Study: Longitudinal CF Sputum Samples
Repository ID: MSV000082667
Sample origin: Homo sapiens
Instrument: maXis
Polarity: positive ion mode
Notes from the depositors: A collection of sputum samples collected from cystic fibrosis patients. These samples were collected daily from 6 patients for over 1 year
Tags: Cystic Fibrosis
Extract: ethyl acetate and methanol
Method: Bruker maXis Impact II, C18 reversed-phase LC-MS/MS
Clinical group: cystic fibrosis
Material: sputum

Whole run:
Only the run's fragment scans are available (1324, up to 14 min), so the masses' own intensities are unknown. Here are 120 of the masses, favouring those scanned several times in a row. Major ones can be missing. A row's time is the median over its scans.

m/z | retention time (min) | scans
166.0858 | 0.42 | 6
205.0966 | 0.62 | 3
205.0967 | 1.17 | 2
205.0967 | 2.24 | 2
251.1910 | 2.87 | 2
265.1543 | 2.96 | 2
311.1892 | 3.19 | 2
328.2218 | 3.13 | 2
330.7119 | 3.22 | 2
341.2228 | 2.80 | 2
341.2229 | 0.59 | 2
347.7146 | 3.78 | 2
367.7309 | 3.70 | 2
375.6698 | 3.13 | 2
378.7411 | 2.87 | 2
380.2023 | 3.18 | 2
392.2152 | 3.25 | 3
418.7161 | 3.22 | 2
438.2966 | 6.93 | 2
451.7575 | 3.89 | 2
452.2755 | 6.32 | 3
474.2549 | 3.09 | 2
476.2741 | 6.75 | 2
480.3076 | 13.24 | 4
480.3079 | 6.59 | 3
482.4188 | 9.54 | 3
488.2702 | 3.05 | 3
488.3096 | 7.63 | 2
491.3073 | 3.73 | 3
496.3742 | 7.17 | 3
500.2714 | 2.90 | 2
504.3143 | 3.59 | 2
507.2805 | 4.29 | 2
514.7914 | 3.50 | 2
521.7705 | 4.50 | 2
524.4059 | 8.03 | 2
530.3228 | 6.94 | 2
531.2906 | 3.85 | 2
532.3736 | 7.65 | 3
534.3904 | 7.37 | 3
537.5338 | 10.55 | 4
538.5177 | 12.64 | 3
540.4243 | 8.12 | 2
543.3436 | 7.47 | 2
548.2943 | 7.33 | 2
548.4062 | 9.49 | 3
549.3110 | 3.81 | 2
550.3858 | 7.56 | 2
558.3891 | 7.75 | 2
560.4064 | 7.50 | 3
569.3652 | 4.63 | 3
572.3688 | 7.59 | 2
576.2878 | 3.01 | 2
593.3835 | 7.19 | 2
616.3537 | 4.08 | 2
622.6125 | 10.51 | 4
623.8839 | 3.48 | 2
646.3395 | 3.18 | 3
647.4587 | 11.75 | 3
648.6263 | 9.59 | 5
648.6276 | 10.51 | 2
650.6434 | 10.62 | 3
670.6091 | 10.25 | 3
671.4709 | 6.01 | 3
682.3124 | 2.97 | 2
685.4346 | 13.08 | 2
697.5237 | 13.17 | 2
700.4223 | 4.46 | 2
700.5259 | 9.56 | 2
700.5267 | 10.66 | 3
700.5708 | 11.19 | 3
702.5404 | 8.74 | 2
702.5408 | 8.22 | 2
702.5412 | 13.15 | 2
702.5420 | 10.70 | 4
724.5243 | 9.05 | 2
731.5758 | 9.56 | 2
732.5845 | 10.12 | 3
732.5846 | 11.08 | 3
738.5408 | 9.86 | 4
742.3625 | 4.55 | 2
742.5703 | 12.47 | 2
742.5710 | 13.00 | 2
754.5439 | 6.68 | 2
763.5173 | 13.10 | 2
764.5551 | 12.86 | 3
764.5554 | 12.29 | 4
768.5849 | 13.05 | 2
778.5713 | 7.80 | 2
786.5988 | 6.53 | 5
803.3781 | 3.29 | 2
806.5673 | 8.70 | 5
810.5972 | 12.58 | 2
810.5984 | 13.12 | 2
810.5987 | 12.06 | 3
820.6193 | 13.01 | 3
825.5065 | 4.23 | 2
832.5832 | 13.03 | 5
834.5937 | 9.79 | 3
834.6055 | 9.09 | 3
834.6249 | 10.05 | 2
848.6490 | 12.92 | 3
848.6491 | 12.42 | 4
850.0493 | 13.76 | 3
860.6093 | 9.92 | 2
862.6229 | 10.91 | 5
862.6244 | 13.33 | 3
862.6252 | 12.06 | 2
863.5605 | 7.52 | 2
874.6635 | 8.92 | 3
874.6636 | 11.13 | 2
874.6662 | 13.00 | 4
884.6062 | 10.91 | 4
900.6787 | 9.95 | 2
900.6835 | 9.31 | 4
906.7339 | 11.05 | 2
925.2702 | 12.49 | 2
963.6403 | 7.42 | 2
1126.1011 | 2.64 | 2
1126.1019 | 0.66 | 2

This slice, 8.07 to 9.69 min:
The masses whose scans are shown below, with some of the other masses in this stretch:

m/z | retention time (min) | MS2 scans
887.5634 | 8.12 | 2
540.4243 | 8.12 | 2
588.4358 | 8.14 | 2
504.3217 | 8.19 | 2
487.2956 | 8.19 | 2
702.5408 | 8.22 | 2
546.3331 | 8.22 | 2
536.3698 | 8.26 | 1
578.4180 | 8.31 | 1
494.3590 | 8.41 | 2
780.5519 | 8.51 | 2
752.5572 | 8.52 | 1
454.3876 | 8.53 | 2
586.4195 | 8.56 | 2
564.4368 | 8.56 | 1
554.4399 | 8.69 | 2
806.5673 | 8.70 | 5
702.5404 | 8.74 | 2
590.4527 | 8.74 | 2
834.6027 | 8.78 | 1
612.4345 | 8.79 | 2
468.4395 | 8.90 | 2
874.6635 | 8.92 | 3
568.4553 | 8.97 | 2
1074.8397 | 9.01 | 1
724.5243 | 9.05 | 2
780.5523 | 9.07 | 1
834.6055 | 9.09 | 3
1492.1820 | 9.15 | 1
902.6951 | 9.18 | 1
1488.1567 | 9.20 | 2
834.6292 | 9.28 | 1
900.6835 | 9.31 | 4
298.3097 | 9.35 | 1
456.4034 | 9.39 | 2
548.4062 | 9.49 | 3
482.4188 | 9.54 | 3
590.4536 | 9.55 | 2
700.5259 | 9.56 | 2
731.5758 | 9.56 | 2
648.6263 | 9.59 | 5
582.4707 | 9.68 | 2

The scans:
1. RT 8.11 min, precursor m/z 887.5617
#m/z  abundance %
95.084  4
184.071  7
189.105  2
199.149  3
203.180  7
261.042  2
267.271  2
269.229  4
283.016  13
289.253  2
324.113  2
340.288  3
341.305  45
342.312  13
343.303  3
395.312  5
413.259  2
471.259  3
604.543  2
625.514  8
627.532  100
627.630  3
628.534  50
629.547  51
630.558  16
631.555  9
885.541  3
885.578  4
Ion C47H84O13P+, likely [M+H]+ of C47H83O13P; structure open.
Peak assignments: 625.514 C34H74O7P+; 627.532 C41H71O4+; 629.547 C41H73O4+; 630.558 C41H74O4+•

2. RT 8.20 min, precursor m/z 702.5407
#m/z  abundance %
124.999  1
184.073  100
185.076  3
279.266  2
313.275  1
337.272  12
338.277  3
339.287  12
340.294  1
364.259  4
Composition C39H77NO7P+; not identified further. Class: Glycerophospholipids.
Peak assignments: 337.272 C21H37O3+; 364.259 C18H39NO4P+

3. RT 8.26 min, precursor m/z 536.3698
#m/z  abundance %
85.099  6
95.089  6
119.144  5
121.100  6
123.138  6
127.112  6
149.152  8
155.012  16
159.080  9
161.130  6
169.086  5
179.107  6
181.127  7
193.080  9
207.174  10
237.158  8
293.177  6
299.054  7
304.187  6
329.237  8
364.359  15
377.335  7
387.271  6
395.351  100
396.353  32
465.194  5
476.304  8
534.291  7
Lipid: LPE 22:1 (C27H54NO7P, [M+H]+). The chain is known only by its carbons and double bonds.
Peak assignments: 127.112 C8H15O+; 159.080 C11H11O+; 169.086 C9H13O3+; 179.107 C11H15O2+; 207.174 C14H23O+; 395.351 C25H47O3+

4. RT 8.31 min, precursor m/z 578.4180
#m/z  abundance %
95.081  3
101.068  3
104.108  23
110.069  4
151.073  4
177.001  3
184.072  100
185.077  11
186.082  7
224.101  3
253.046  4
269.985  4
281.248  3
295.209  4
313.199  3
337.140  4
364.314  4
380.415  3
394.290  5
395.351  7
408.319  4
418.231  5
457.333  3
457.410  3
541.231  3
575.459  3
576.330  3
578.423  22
[M+H]+ of LPC 22:1, C30H60NO7P (rule-based lipid annotation). The chain is known only by its carbons and double bonds.
Peak assignments: 104.108 C5H14NO+; 337.140 C14H26O7P+; 395.351 C25H47O3+

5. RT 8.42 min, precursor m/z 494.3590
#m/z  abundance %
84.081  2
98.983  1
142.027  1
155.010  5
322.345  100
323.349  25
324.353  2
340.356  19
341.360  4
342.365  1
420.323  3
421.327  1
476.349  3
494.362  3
LPE O-20:1, C25H52NO6P, [M+H]+ (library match). The chain is known only by its carbons and double bonds.
Peak assignments: 155.010 C3H8O5P+; 322.345 C22H44N+; 340.356 C22H46NO+; 420.323 C22H47NO4P+ loss of C3H6O2; 476.349 C25H51NO5P+ loss of H2O; 494.362 precursor

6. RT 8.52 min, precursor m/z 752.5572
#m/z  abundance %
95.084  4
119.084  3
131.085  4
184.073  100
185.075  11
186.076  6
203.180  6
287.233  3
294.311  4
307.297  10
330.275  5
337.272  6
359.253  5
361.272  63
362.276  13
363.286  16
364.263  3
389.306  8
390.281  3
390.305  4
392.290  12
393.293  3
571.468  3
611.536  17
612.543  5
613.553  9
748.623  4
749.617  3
Composition C43H79NO7P+; not identified further. Class: Glycerophospholipids.
Peak assignments: 337.272 C21H37O3+; 361.272 C23H37O3+; 392.290 C24H40O4+•; 611.536 C41H71O3+; 613.553 C41H73O3+

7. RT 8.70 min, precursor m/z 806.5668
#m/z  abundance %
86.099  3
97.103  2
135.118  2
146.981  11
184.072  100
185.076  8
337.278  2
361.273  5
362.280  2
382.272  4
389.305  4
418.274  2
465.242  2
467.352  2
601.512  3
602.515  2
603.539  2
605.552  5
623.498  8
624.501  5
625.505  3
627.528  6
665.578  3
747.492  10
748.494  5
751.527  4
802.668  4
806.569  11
Ion C46H81NO8P+, likely [M+H]+ of C46H80NO8P; structure open. Class: Glycerophospholipids.
Peak assignments: 361.273 C23H37O3+; 382.272 C25H36NO2+; 623.498 C34H72O7P+; 747.492 C43H72O8P+ loss of C3H9N; 806.569 precursor

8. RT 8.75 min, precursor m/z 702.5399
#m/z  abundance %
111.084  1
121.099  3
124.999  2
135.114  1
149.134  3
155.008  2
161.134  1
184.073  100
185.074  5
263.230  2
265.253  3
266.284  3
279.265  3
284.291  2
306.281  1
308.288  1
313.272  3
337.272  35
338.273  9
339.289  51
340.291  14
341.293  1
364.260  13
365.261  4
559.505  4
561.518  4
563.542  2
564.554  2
Composition C39H77NO7P+; not identified further.
Peak assignments: 337.272 C21H37O3+; 339.289 C21H39O3+; 364.260 C18H39NO4P+

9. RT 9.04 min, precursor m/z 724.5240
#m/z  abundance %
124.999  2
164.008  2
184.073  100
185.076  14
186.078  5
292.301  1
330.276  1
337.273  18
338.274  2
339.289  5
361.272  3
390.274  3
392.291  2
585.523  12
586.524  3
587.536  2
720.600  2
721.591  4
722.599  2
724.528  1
Composition C41H75NO7P+; not identified further.
Peak assignments: 337.273 C21H37O3+; 339.289 C21H39O3+; 585.523 C39H69O3+; 724.528 precursor

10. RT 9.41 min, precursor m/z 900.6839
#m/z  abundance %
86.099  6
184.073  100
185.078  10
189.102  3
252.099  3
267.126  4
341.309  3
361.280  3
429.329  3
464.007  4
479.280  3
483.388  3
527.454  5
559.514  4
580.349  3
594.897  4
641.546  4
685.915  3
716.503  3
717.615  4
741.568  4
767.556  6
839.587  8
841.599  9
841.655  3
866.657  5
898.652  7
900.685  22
Likely the lipid PC O-46:8 (C54H94NO7P, [M+H]+). A better scan would help confirm this.

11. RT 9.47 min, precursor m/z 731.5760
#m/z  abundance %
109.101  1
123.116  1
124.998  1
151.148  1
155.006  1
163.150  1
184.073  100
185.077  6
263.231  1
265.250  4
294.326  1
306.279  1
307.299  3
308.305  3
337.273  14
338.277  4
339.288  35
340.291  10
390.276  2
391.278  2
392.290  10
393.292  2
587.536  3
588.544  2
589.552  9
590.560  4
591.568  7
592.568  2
Composition C41H81NO7P+; not identified further. What was isolated is the M+1 isotope of that ion.

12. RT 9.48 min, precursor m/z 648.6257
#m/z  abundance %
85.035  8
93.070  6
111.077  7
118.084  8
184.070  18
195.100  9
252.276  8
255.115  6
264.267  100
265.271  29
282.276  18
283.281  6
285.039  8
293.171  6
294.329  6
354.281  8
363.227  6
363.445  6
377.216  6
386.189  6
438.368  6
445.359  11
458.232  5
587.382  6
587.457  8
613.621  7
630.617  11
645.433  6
A weak lead: Cer 42:2;O2, C42H81NO3, [M+H]+.
Peak assignments: 93.070 C7H9+; 195.100 C11H15O3+; 264.267 C18H34N+; 630.617 C42H80NO2+ loss of H2O

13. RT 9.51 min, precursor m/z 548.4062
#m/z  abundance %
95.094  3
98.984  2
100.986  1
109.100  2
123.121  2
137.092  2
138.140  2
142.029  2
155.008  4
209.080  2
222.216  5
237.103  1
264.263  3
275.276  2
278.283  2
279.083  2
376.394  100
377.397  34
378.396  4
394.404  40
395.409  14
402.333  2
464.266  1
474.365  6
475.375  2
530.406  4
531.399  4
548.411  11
Ion formula probably C29H59NO6P+.

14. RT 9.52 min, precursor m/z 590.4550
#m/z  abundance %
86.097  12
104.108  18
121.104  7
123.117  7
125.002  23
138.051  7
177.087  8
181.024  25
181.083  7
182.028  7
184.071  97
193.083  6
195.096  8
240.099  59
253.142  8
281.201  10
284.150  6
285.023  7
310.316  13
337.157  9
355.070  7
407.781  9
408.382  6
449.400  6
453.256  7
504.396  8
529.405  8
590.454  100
Ion formula probably C32H65NO6P+. A better scan would help confirm this.
Peak assignments: 86.097 C5H12N+; 123.117 C9H15+; 181.024 C5H10O5P+; 240.099 C8H19NO5P+; 408.382 C26H50NO2+; 590.454 precursor

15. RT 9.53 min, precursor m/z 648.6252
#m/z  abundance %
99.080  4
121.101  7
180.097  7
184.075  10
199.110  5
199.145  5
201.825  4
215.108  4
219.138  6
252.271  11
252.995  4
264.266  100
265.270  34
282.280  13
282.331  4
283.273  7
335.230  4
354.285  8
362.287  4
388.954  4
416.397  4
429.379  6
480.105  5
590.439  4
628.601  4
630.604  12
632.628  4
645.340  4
Ion formula probably C42H82NO3+.

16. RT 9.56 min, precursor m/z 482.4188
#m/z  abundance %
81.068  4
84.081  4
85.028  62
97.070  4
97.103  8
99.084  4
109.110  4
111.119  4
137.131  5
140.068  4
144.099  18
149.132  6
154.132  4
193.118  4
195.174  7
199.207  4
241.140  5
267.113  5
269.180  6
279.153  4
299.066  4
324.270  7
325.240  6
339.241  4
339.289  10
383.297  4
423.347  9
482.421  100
Low-mass fragments fit 149.132 C11H17+, 85.028 C4H5O2+. Tentative formulas, best first: C29H56NO4+, score 0.22.

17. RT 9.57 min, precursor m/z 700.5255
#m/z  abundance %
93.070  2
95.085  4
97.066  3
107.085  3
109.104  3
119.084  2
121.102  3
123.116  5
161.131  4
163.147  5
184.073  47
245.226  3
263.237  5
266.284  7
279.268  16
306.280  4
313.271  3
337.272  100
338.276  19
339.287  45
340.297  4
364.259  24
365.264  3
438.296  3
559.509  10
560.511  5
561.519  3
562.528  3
Composition C39H75NO7P+; not identified further.
Peak assignments: 123.116 C9H15+; 163.147 C12H19+; 266.284 C18H36N+; 279.268 C19H35O+; 337.272 C21H37O3+; 339.287 C21H39O3+; 364.259 C18H39NO4P+

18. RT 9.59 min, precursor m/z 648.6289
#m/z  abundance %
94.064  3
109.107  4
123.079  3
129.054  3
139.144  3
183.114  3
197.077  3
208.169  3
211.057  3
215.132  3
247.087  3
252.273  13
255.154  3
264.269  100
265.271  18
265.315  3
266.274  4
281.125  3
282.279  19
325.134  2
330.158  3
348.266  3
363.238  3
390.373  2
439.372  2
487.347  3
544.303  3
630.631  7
Composition C42H82NO3+; not identified further. A better scan would help confirm this.

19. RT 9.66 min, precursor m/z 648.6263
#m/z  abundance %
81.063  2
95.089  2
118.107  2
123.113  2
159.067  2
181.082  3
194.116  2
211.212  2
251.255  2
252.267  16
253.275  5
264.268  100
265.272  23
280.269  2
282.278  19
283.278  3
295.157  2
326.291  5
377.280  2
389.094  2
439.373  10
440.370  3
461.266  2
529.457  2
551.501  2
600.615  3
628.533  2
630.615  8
Fragments are those of a ceramide. Mass fits Cer 18:1;O2/24:1, C42H81NO3, as [M+H]+. Double-bond positions are not determined.
Peak assignments: 252.267 C17H34N+; 264.268 C18H34N+; 282.278 C18H36NO+; 630.615 C42H80NO2+ loss of H2O

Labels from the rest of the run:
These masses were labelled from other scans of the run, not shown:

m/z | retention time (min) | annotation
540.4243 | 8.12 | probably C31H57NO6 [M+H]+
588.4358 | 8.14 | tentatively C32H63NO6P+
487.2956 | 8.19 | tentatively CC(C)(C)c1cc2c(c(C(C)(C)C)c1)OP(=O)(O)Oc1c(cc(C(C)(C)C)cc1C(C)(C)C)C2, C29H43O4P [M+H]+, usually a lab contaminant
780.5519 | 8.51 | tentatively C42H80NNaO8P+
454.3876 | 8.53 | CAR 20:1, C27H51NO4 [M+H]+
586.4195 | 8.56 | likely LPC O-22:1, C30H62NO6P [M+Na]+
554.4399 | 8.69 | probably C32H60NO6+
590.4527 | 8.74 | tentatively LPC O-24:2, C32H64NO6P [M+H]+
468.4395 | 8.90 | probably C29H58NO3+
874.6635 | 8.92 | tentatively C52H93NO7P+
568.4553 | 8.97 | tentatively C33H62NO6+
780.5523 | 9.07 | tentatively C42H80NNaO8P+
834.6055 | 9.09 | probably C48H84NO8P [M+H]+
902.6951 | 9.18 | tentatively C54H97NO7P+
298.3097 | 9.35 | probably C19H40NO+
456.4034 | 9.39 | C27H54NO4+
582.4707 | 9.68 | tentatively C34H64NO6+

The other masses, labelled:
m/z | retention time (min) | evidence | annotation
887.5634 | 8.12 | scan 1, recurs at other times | probably C47H83O13P [M+H]+ (perhaps background, or a peak's tail)
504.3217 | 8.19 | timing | probably [M+NH4]+ of the molecule that gives 487.2956 (C29H43O4P), usually a lab contaminant
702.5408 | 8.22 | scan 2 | C39H77NO7P+
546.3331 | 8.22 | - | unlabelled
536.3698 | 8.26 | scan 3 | LPE 22:1, C27H54NO7P [M+H]+
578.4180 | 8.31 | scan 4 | LPC 22:1, C30H60NO7P [M+H]+
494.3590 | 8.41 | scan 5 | putatively LPE O-20:1, C25H52NO6P [M+H]+
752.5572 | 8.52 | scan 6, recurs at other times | C43H79NO7P+ (perhaps background, or a peak's tail)
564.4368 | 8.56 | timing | probably [M+H]+ of the molecule that gives 586.4195 (likely LPC O-22:1)
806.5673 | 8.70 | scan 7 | probably C46H80NO8P [M+H]+
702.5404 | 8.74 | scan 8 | C39H77NO7P+
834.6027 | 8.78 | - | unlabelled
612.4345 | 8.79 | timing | probably [M+Na]+ of the molecule that gives 590.4527 (tentatively LPC O-24:2)
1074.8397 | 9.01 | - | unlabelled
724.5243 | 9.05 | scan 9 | C41H75NO7P+
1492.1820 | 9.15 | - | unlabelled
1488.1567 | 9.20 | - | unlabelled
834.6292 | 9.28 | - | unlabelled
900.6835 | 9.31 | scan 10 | likely PC O-46:8, C54H94NO7P [M+H]+
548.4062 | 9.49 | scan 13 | tentatively C29H59NO6P+
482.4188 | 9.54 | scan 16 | unlabelled
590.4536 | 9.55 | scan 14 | tentatively C32H65NO6P+
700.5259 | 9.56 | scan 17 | C39H75NO7P+
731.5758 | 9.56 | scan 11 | perhaps an isotope peak of C41H81NO7P+
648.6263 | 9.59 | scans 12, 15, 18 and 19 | Cer 18:1;O2/24:1, C42H81NO3 [M+H]+

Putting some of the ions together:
- At 8.19 min, 2 masses probably come from one molecule, tentatively CC(C)(C)c1cc2c(c(C(C)(C)C)c1)OP(=O)(O)Oc1c(cc(C(C)(C)C)cc1C(C)(C)C)C2 (C29H43O4P), usually a lab contaminant: 487.2956 [M+H]+ and 504.3217 [M+NH4]+.
- At 8.56 min, 2 masses probably come from one molecule, likely LPC O-22:1 (C30H62NO6P): 586.4195 [M+Na]+ and 564.4368 [M+H]+.
- At 8.74 min, 2 masses probably come from one molecule, tentatively LPC O-24:2 (C32H64NO6P): 590.4527 [M+H]+ and 612.4345 [M+Na]+.